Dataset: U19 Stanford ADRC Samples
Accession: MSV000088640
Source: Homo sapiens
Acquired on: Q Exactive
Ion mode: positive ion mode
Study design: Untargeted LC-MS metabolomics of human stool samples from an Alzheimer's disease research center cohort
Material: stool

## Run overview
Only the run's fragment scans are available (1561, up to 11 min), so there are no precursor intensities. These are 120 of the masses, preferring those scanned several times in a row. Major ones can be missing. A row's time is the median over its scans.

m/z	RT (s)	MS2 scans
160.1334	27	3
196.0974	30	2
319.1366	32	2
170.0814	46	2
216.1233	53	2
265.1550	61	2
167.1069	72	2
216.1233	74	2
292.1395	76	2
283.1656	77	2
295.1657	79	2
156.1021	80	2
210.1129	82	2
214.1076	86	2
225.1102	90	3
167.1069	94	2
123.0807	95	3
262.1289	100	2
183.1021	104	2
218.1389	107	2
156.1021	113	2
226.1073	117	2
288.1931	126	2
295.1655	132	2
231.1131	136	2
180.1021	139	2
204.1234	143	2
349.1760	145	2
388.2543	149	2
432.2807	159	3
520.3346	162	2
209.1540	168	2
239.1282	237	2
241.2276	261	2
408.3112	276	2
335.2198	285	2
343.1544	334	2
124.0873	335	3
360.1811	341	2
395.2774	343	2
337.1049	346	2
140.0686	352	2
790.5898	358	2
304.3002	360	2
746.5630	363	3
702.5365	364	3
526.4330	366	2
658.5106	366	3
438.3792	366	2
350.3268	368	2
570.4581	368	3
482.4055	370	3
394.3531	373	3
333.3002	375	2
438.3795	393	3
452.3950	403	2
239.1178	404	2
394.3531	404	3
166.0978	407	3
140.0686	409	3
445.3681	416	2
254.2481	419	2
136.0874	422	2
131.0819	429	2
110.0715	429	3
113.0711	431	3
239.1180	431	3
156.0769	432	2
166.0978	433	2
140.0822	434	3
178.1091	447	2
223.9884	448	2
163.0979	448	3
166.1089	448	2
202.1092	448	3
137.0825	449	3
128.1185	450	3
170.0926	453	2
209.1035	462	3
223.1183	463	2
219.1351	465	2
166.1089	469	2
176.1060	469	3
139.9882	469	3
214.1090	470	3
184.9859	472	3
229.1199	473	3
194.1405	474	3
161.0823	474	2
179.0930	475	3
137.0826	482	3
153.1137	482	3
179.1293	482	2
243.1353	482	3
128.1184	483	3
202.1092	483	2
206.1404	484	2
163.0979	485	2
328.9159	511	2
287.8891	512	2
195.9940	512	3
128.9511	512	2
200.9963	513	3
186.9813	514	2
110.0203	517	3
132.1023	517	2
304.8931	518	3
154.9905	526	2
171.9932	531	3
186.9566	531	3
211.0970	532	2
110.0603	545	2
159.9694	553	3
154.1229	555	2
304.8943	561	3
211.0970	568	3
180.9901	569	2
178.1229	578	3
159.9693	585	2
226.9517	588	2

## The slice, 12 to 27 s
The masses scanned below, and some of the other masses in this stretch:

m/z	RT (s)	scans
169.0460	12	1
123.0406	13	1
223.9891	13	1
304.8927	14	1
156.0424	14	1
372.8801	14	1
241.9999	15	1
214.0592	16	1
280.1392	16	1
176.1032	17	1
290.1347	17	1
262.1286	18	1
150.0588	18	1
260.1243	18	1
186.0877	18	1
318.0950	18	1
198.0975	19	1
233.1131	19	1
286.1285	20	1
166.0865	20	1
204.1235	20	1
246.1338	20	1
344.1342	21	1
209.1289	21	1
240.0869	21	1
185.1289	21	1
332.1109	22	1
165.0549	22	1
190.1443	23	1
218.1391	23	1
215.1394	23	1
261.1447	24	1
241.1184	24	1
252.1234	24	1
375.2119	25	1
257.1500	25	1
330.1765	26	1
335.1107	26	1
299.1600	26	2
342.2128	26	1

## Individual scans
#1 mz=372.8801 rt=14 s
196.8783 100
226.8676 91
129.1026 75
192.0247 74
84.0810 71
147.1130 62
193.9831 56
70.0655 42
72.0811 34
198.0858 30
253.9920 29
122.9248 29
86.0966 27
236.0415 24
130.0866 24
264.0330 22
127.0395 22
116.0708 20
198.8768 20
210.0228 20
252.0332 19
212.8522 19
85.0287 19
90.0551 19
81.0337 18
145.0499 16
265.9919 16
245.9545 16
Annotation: Small ions: 147.1130 C6H15N2O2+, 145.0499 C6H9O4+, 130.0866 C6H12NO2+, 129.1026 C6H13N2O+, 127.0395 C6H7O3+, 116.0708 C5H10NO2+, 90.0551 C3H8NO2+, 86.0966 C5H12N+, 85.0287 C4H5O2+, 84.0810 C5H10N+, 81.0337 C5H5O+, 72.0811 C4H10N+, 70.0655 C4H8N+. Often a marker: 86.0966 (leucine or isoleucine immonium), 84.0810 (lysine or pipecolate immonium), 70.0655 (proline immonium); isomers are possible.

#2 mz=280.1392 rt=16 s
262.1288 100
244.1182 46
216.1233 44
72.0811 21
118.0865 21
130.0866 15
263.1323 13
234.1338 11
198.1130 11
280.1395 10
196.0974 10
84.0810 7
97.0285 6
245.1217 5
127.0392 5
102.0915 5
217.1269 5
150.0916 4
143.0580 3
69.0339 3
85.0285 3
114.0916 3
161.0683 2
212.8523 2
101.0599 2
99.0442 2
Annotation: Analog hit: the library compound | CC(C)CC(NC(C=O)C(O)C(O)C(O)CO)C(=O)O | [M+H]+ | delta -14.0157 | -CH2. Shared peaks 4, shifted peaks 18. So [M+H]+ of C11H21NO7. Likely change: one CH2 fewer (demethylated form or lower homolog). The formula is firmer than the structure.
Annotated peaks:
  m/z 280.1395 precursor
  m/z 262.1288 C11H20NO6+ loss of H2O
  m/z 244.1182 C11H18NO5+ loss of 2 H2O
  m/z 234.1338 C10H20NO5+ loss of CH2O2
  m/z 216.1233 C10H18NO4+ loss of CH2O2 + H2O
  m/z 198.1130 C10H16NO3+
  m/z 196.0974 C10H14NO3+
  m/z 150.0916 C9H12NO+
  m/z 127.0392 C6H7O3+
  m/z 118.0865 C5H12NO2+
  m/z 114.0916 C6H12NO+
  m/z 99.0442 C5H7O2+
  m/z 97.0285 C5H5O2+
  m/z 85.0285 C4H5O2+
  m/z 72.0811 C4H10N+

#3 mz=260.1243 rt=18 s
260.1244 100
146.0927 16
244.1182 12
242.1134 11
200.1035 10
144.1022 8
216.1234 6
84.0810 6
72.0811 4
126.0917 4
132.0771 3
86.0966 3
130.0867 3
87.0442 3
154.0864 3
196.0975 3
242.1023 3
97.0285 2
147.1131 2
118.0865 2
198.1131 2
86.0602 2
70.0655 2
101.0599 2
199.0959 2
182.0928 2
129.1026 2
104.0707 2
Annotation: Best ion formula, uncertain: C10H18N3O5+.
Annotated peaks:
  m/z 260.1244 precursor
  m/z 242.1134 C10H16N3O4+ loss of H2O
  m/z 200.1035 C8H14N3O3+ loss of C2H4O2
  m/z 182.0928 C8H12N3O2+ loss of C2H6O3
  m/z 154.0864 C8H12NO2+
  m/z 147.1131 C6H15N2O2+
  m/z 146.0927 C5H12N3O2+
  m/z 144.1022 C7H14NO2+
  m/z 132.0771 C4H10N3O2+
  m/z 130.0867 C6H12NO2+
  m/z 129.1026 C6H13N2O+
  m/z 126.0917 C7H12NO+
  m/z 118.0865 C5H12NO2+
  m/z 104.0707 C4H10NO2+
  m/z 101.0599 C5H9O2+
  m/z 97.0285 C5H5O2+
  m/z 87.0442 C4H7O2+
  m/z 86.0966 C5H12N+
  m/z 86.0602 C4H8NO+
  m/z 84.0810 C5H10N+
  m/z 72.0811 C4H10N+
  m/z 70.0655 C4H8N+

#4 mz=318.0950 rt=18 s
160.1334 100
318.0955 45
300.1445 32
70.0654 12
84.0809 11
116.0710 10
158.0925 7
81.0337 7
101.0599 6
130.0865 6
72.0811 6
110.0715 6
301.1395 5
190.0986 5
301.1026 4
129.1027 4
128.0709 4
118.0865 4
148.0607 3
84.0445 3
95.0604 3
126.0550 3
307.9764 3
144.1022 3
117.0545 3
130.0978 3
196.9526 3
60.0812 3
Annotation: Elutes with scan 2, and together they fit one molecule, C11H21NO7, as [M+H]+ there and [M+K]+ here. Going by this scan only: Small ions: 160.1334 C8H18NO2+, 158.0925 C6H12N3O2+, 130.0865 C6H12NO2+, 116.0710 C5H10NO2+, 110.0715 C5H8N3+, 101.0599 C5H9O2+, 84.0809 C5H10N+, 81.0337 C5H5O+, 72.0811 C4H10N+, 70.0654 C4H8N+.

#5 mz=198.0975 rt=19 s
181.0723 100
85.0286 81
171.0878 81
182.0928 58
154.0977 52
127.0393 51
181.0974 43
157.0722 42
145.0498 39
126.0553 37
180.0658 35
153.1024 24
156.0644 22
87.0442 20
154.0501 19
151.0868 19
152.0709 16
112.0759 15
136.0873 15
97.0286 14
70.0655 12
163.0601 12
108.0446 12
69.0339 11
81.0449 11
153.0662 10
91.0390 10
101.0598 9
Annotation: Best ion formula, uncertain: C6H16NO6+.

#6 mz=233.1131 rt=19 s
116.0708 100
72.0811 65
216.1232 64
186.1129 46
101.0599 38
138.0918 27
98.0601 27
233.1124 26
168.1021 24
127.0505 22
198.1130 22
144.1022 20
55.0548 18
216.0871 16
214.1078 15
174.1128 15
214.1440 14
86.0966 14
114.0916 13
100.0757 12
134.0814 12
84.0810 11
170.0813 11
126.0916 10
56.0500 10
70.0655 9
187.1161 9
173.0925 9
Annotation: Ion C9H17N2O5+, likely [M+H]+ of C9H16N2O5; structure open.
Annotated peaks:
  m/z 233.1124 precursor
  m/z 216.0871 C9H14NO5+ loss of NH3
  m/z 174.1128 C8H16NO3+ loss of CHNO2
  m/z 173.0925 C7H13N2O3+ loss of C2H4O2
  m/z 170.0813 C8H12NO3+ loss of CH5NO2
  m/z 144.1022 C7H14NO2+ loss of C2H3NO3
  m/z 138.0918 C8H12NO+ loss of CH5NO4
  m/z 134.0814 C5H12NO3+ loss of C4H5NO2
  m/z 127.0505 C5H7N2O2+
  m/z 126.0916 C7H12NO+
  m/z 116.0708 C5H10NO2+
  m/z 114.0916 C6H12NO+
  m/z 101.0599 C5H9O2+
  m/z 100.0757 C5H10NO+
  m/z 98.0601 C5H8NO+
  m/z 86.0966 C5H12N+
  m/z 84.0810 C5H10N+
  m/z 72.0811 C4H10N+
  m/z 70.0655 C4H8N+
  m/z 56.0500 C3H6N+
  m/z 55.0548 C4H7+

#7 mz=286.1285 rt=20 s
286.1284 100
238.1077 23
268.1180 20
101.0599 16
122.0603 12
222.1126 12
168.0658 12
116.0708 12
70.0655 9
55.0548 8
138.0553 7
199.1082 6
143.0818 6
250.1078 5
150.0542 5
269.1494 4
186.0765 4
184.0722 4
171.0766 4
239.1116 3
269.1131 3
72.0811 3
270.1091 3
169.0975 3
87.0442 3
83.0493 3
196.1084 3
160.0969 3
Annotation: Best ion formula, uncertain: C13H20NO6+. This spectrum alone may not be enough to confirm it.
Annotated peaks:
  m/z 286.1284 precursor
  m/z 268.1180 C13H18NO5+ loss of H2O
  m/z 250.1078 C13H16NO4+ loss of 2 H2O
  m/z 238.1077 C12H16NO4+ loss of CH4O2
  m/z 222.1126 C12H16NO3+ loss of CH2O2 + H2O
  m/z 186.0765 C8H12NO4+
  m/z 168.0658 C8H10NO3+
  m/z 160.0969 C7H14NO3+
  m/z 138.0553 C7H8NO2+
  m/z 122.0603 C7H8NO+
  m/z 116.0708 C5H10NO2+
  m/z 101.0599 C5H9O2+
  m/z 87.0442 C4H7O2+
  m/z 83.0493 C5H7O+
  m/z 72.0811 C4H10N+
  m/z 70.0655 C4H8N+
  m/z 55.0548 C4H7+

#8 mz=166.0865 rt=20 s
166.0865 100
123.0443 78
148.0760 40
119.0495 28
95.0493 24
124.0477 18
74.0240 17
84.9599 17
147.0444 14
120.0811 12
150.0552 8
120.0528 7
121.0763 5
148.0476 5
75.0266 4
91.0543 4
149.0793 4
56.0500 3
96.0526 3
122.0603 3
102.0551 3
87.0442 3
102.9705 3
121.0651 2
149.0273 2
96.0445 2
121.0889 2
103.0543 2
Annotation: Ion C9H12NO2+, likely [M+H]+ of C9H11NO2; structure open.
Annotated peaks:
  m/z 166.0865 precursor
  m/z 150.0552 C8H8NO2+ loss of CH4
  m/z 148.0760 C9H10NO+ loss of H2O
  m/z 123.0443 C7H7O2+ loss of C2H5N
  m/z 120.0811 C8H10N+ loss of CH2O2
  m/z 119.0495 C8H7O+ loss of CH5NO
  m/z 95.0493 C6H7O+ loss of C3H5NO
  m/z 91.0543 C7H7+ loss of C2H5NO2
  m/z 74.0240 C2H4NO2+ loss of C7H8
  m/z 56.0500 C3H6N+

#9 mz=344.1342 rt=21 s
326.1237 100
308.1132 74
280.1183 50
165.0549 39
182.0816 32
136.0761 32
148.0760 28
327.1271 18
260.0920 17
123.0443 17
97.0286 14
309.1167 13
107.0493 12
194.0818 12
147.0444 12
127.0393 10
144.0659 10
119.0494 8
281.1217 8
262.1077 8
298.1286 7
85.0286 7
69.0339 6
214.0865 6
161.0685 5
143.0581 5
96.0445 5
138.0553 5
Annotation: Ion C15H22NO8+, likely [M+H]+ of C15H21NO8; structure open. Likely class: Carboxylic acids and derivatives.
Annotated peaks:
  m/z 326.1237 C15H20NO7+ loss of H2O
  m/z 308.1132 C15H18NO6+ loss of 2 H2O
  m/z 298.1286 C14H20NO6+ loss of CH2O2
  m/z 280.1183 C14H18NO5+ loss of CH2O2 + H2O
  m/z 262.1077 C14H16NO4+
  m/z 260.0920 C14H14NO4+
  m/z 214.0865 C13H12NO2+
  m/z 194.0818 C10H12NO3+
  m/z 182.0816 C9H12NO3+
  m/z 165.0549 C9H9O3+
  m/z 148.0760 C9H10NO+
  m/z 147.0444 C9H7O2+
  m/z 144.0659 C6H10NO3+
  m/z 138.0553 C7H8NO2+
  m/z 136.0761 C8H10NO+
  m/z 127.0393 C6H7O3+
  m/z 123.0443 C7H7O2+
  m/z 119.0494 C8H7O+
  m/z 107.0493 C7H7O+
  m/z 97.0286 C5H5O2+
  m/z 96.0445 C5H6NO+
  m/z 85.0286 C4H5O2+
  m/z 69.0339 C4H5O+
Structure candidates for C15H21NO8 [M+H]+, most likely first:
  N-(1-deoxy-fructopyranos-1-yl)-tyrosine betaine, O=C(O)C(Cc1ccc(O)cc1)NCC1(O)OCC(O)C(O)C1O, p=18%
  N-Fructosyl tyrosine, O=C(O)C(Cc1ccc(O)cc1)NCC1(O)OC(CO)C(O)C1O, p=17%
  O=C(O)C(Cc1ccc(O)cc1)NCC(=O)C(O)C(O)C(O)CO, p=3%
  something else, p=62%

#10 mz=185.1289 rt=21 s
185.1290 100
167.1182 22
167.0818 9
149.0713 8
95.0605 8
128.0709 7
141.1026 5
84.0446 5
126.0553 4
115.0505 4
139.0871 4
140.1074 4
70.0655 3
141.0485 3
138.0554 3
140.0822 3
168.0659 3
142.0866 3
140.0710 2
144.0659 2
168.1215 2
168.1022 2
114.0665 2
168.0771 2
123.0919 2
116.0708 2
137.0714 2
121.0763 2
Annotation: Ion formula C9H17N2O2+; adduct and structure open.
Annotated peaks:
  m/z 185.1290 precursor
  m/z 168.1022 C9H14NO2+ loss of NH3
  m/z 167.1182 C9H15N2O+ loss of H2O
  m/z 142.0866 C7H12NO2+ loss of C2H5N
  m/z 141.1026 C7H13N2O+ loss of C2H4O
  m/z 140.1074 C8H14NO+ loss of CH3NO
  m/z 140.0710 C7H10NO2+ loss of C2H7N
  m/z 139.0871 C7H11N2O+ loss of C2H6O
  m/z 137.0714 C7H9N2O+
  m/z 128.0709 C6H10NO2+ loss of C3H7N
  m/z 126.0553 C6H8NO2+ loss of C3H9N
  m/z 123.0919 C7H11N2+ loss of C2H6O2
  m/z 121.0763 C7H9N2+
  m/z 116.0708 C5H10NO2+ loss of C4H7N
  m/z 115.0505 C4H7N2O2+ loss of C5H10
  m/z 95.0605 C5H7N2+ loss of C4H10O2
  m/z 84.0446 C4H6NO+
  m/z 70.0655 C4H8N+

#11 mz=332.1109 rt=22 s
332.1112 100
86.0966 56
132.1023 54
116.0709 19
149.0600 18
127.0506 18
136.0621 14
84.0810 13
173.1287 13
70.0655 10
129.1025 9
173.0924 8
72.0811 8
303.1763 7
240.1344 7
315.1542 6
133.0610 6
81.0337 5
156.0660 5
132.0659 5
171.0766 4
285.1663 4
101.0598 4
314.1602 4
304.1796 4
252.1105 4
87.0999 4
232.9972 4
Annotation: Best ion formula, uncertain: C15H19NNaO6+. This ion alone may not settle the call.
Annotated peaks:
  m/z 332.1112 precursor
  m/z 156.0660 C7H10NO3+
  m/z 149.0600 C9H9O2+
  m/z 132.1023 C6H14NO2+
  m/z 132.0659 C5H10NO3+
  m/z 116.0709 C5H10NO2+
  m/z 101.0598 C5H9O2+
  m/z 86.0966 C5H12N+
  m/z 84.0810 C5H10N+
  m/z 81.0337 C5H5O+
  m/z 72.0811 C4H10N+
  m/z 70.0655 C4H8N+

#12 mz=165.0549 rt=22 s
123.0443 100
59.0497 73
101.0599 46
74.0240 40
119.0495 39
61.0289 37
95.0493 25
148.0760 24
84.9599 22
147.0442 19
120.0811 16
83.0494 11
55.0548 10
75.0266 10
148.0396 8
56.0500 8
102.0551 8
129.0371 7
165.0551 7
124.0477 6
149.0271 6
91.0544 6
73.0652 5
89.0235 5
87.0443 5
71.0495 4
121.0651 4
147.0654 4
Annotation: Mass differences fit H2O to 147.0442, C2H2O to 123.0443, CH2O2 to 119.0495. Small ions: 123.0443 C7H7O2+, 102.0551 C4H8NO2+, 101.0599 C5H9O2+, 95.0493 C6H7O+, 91.0544 C7H7+, 87.0443 C4H7O2+, 83.0494 C5H7O+, 59.0497 C3H7O+, 56.0500 C3H6N+, 55.0548 C4H7+.

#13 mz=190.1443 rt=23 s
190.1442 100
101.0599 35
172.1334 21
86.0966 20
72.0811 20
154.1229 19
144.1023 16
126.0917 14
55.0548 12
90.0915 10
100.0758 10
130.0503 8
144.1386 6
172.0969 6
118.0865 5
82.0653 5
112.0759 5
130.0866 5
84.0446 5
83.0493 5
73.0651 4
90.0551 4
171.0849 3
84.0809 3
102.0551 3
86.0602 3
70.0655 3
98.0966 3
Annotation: Ion C9H20NO3+, likely [M+H]+ of C9H19NO3; structure open.
Annotated peaks:
  m/z 190.1442 precursor
  m/z 172.1334 C9H18NO2+ loss of H2O
  m/z 154.1229 C9H16NO+ loss of 2 H2O
  m/z 144.1386 C8H18NO+ loss of CH2O2
  m/z 144.1023 C7H14NO2+ loss of C2H6O
  m/z 130.0866 C6H12NO2+ loss of C3H8O
  m/z 126.0917 C7H12NO+
  m/z 118.0865 C5H12NO2+ loss of C4H8O
  m/z 112.0759 C6H10NO+
  m/z 102.0551 C4H8NO2+ loss of C5H12O
  m/z 101.0599 C5H9O2+ loss of C4H11NO
  m/z 100.0758 C5H10NO+ loss of C4H10O2
  m/z 98.0966 C6H12N+ loss of C3H8O3
  m/z 90.0915 C4H12NO+
  m/z 90.0551 C3H8NO2+
  m/z 86.0966 C5H12N+
  m/z 86.0602 C4H8NO+
  m/z 84.0809 C5H10N+
  m/z 84.0446 C4H6NO+
  m/z 83.0493 C5H7O+
  m/z 82.0653 C5H8N+
  m/z 73.0651 C4H9O+
  m/z 72.0811 C4H10N+
  m/z 70.0655 C4H8N+
  m/z 55.0548 C4H7+
Structure candidates for C9H19NO3 [M+H]+, most likely first:
  CC(O)C(C)NCCCCC(=O)O (in silico), p=8%
  5-(4-hydroxybutylamino)pentanoic acid, O=C(O)CCCCNCCCCO, p=7%
  something else, p=85%

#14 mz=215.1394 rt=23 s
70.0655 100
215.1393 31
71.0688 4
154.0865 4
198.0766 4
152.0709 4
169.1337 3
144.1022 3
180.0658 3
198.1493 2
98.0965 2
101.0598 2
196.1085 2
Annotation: Ion C10H19N2O3+, likely [M+H]+ of C10H18N2O3; structure open.
Annotated peaks:
  m/z 215.1393 precursor
  m/z 154.0865 C8H12NO2+ loss of C2H7NO
  m/z 70.0655 C4H8N+
Structure candidates for C10H18N2O3 [M+H]+, most likely first:
  H-Pro-Val-OH, CC(C)C(NC(=O)C1CCCN1)C(=O)O, p=16%
  something else, p=84%

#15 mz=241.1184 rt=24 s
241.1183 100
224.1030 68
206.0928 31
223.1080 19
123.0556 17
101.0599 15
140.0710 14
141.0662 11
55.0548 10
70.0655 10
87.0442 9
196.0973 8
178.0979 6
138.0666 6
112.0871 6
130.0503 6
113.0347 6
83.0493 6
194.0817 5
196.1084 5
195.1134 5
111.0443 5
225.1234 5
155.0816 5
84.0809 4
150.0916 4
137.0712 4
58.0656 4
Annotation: Best ion formula, uncertain: C11H17N2O4+.
Annotated peaks:
  m/z 241.1183 precursor
  m/z 223.1080 C11H15N2O3+ loss of H2O
  m/z 196.0973 C10H14NO3+ loss of CH3NO
  m/z 195.1134 C10H15N2O2+ loss of CH2O2
  m/z 194.0817 C10H12NO3+ loss of CH5NO
  m/z 155.0816 C7H11N2O2+ loss of C4H6O2
  m/z 150.0916 C9H12NO+ loss of C2H5NO3
  m/z 141.0662 C6H9N2O2+
  m/z 140.0710 C7H10NO2+
  m/z 137.0712 C7H9N2O+
  m/z 130.0503 C5H8NO3+
  m/z 123.0556 C6H7N2O+
  m/z 113.0347 C4H5N2O2+
  m/z 111.0443 C6H7O2+
  m/z 101.0599 C5H9O2+
  m/z 87.0442 C4H7O2+
  m/z 84.0809 C5H10N+
  m/z 83.0493 C5H7O+
  m/z 70.0655 C4H8N+
  m/z 58.0656 C3H8N+
  m/z 55.0548 C4H7+

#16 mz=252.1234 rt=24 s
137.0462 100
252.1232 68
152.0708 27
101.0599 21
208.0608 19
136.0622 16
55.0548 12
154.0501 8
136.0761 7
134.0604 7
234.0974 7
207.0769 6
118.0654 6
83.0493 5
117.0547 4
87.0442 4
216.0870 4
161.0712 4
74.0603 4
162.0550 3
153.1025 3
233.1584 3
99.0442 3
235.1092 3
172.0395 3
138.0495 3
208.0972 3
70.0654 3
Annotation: Ion formula C13H18NO4+; adduct and structure open. This scan alone may not settle the call.

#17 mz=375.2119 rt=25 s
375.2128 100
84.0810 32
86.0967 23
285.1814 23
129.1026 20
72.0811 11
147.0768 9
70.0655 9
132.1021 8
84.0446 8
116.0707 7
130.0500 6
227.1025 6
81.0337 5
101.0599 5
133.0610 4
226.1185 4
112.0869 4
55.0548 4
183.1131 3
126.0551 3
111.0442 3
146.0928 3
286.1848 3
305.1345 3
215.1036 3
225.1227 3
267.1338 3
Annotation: Formula candidates: C17H31N2O7+ 0.13. Small ions: 147.0768 C5H11N2O3+, 146.0928 C5H12N3O2+, 132.1021 C6H14NO2+, 130.0500 C5H8NO3+, 129.1026 C6H13N2O+, 126.0551 C6H8NO2+, 116.0707 C5H10NO2+, 112.0869 C5H10N3+, 111.0442 C6H7O2+, 101.0599 C5H9O2+, 86.0967 C5H12N+, 84.0810 C5H10N+, 84.0446 C4H6NO+, 81.0337 C5H5O+, 72.0811 C4H10N+, 70.0655 C4H8N+, 55.0548 C4H7+. Often a marker: 86.0967 (leucine or isoleucine immonium), 84.0810 (lysine or pipecolate immonium), 84.0446 (glutamate or glutamine fragment); isomers are possible.

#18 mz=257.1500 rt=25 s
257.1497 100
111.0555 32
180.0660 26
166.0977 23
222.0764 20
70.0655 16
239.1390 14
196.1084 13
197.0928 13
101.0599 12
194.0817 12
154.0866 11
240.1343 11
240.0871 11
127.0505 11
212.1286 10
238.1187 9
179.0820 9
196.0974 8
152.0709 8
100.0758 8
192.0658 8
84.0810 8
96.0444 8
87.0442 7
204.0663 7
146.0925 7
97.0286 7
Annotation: Best ion formula, uncertain: C12H21N2O4+.
Annotated peaks:
  m/z 257.1497 precursor
  m/z 239.1390 C12H19N2O3+ loss of H2O
  m/z 212.1286 C11H18NO3+ loss of CH3NO
  m/z 197.0928 C9H13N2O3+ loss of C3H8O
  m/z 196.0974 C10H14NO3+ loss of C2H7NO
  m/z 194.0817 C10H12NO3+
  m/z 180.0660 C9H10NO3+
  m/z 179.0820 C9H11N2O2+
  m/z 154.0866 C8H12NO2+
  m/z 152.0709 C8H10NO2+
  m/z 127.0505 C5H7N2O2+
  m/z 111.0555 C5H7N2O+
  m/z 101.0599 C5H9O2+
  m/z 100.0758 C5H10NO+
  m/z 97.0286 C5H5O2+
  m/z 96.0444 C5H6NO+
  m/z 87.0442 C4H7O2+
  m/z 84.0810 C5H10N+
  m/z 70.0655 C4H8N+

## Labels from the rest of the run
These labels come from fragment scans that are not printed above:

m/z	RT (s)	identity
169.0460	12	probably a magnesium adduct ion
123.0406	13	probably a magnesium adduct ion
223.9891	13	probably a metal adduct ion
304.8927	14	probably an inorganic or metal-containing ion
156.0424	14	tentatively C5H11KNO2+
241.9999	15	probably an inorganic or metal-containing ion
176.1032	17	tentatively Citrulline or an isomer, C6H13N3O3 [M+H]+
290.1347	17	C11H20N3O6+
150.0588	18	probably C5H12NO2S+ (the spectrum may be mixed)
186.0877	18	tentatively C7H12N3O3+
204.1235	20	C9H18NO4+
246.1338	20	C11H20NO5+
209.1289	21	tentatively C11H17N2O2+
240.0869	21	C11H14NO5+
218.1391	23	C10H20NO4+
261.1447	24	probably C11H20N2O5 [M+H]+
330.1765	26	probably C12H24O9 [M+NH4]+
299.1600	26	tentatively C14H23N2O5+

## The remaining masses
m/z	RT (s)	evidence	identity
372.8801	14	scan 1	not assigned
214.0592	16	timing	probably [M+K]+ of the molecule that gives 176.1032 (tentatively Citrulline or an isomer)
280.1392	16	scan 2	probably C11H21NO7 [M+H]+
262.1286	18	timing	probably [M+H-H2O]+ of the molecule that gives 280.1392 (C11H21NO7)
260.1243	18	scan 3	tentatively C10H18N3O5+
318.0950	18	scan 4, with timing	probably [M+K]+ of the molecule that gives 280.1392 (C11H21NO7)
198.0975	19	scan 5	tentatively C6H16NO6+
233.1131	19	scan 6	probably C9H16N2O5 [M+H]+
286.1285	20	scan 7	tentatively C13H20NO6+
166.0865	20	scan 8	probably C9H11NO2 [M+H]+
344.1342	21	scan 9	probably C15H21NO8 [M+H]+
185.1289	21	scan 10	C9H17N2O2+
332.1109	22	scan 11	tentatively C15H19NNaO6+
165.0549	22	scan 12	not assigned
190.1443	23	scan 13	probably C9H19NO3 [M+H]+
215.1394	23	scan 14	probably C10H18N2O3 [M+H]+
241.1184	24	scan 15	tentatively C11H17N2O4+
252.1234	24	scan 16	probably C13H18NO4+
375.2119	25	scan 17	not assigned
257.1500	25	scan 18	tentatively C12H21N2O4+
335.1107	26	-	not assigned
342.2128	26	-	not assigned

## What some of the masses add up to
- At 16 s, 3 masses probably come from one molecule, C11H21NO7: 280.1392 [M+H]+, 318.0950 [M+K]+ and 262.1286 [M+H-H2O]+.
- At 17 s, 2 masses probably come from one molecule, tentatively Citrulline or an isomer (C6H13N3O3): 176.1032 [M+H]+ and 214.0592 [M+K]+.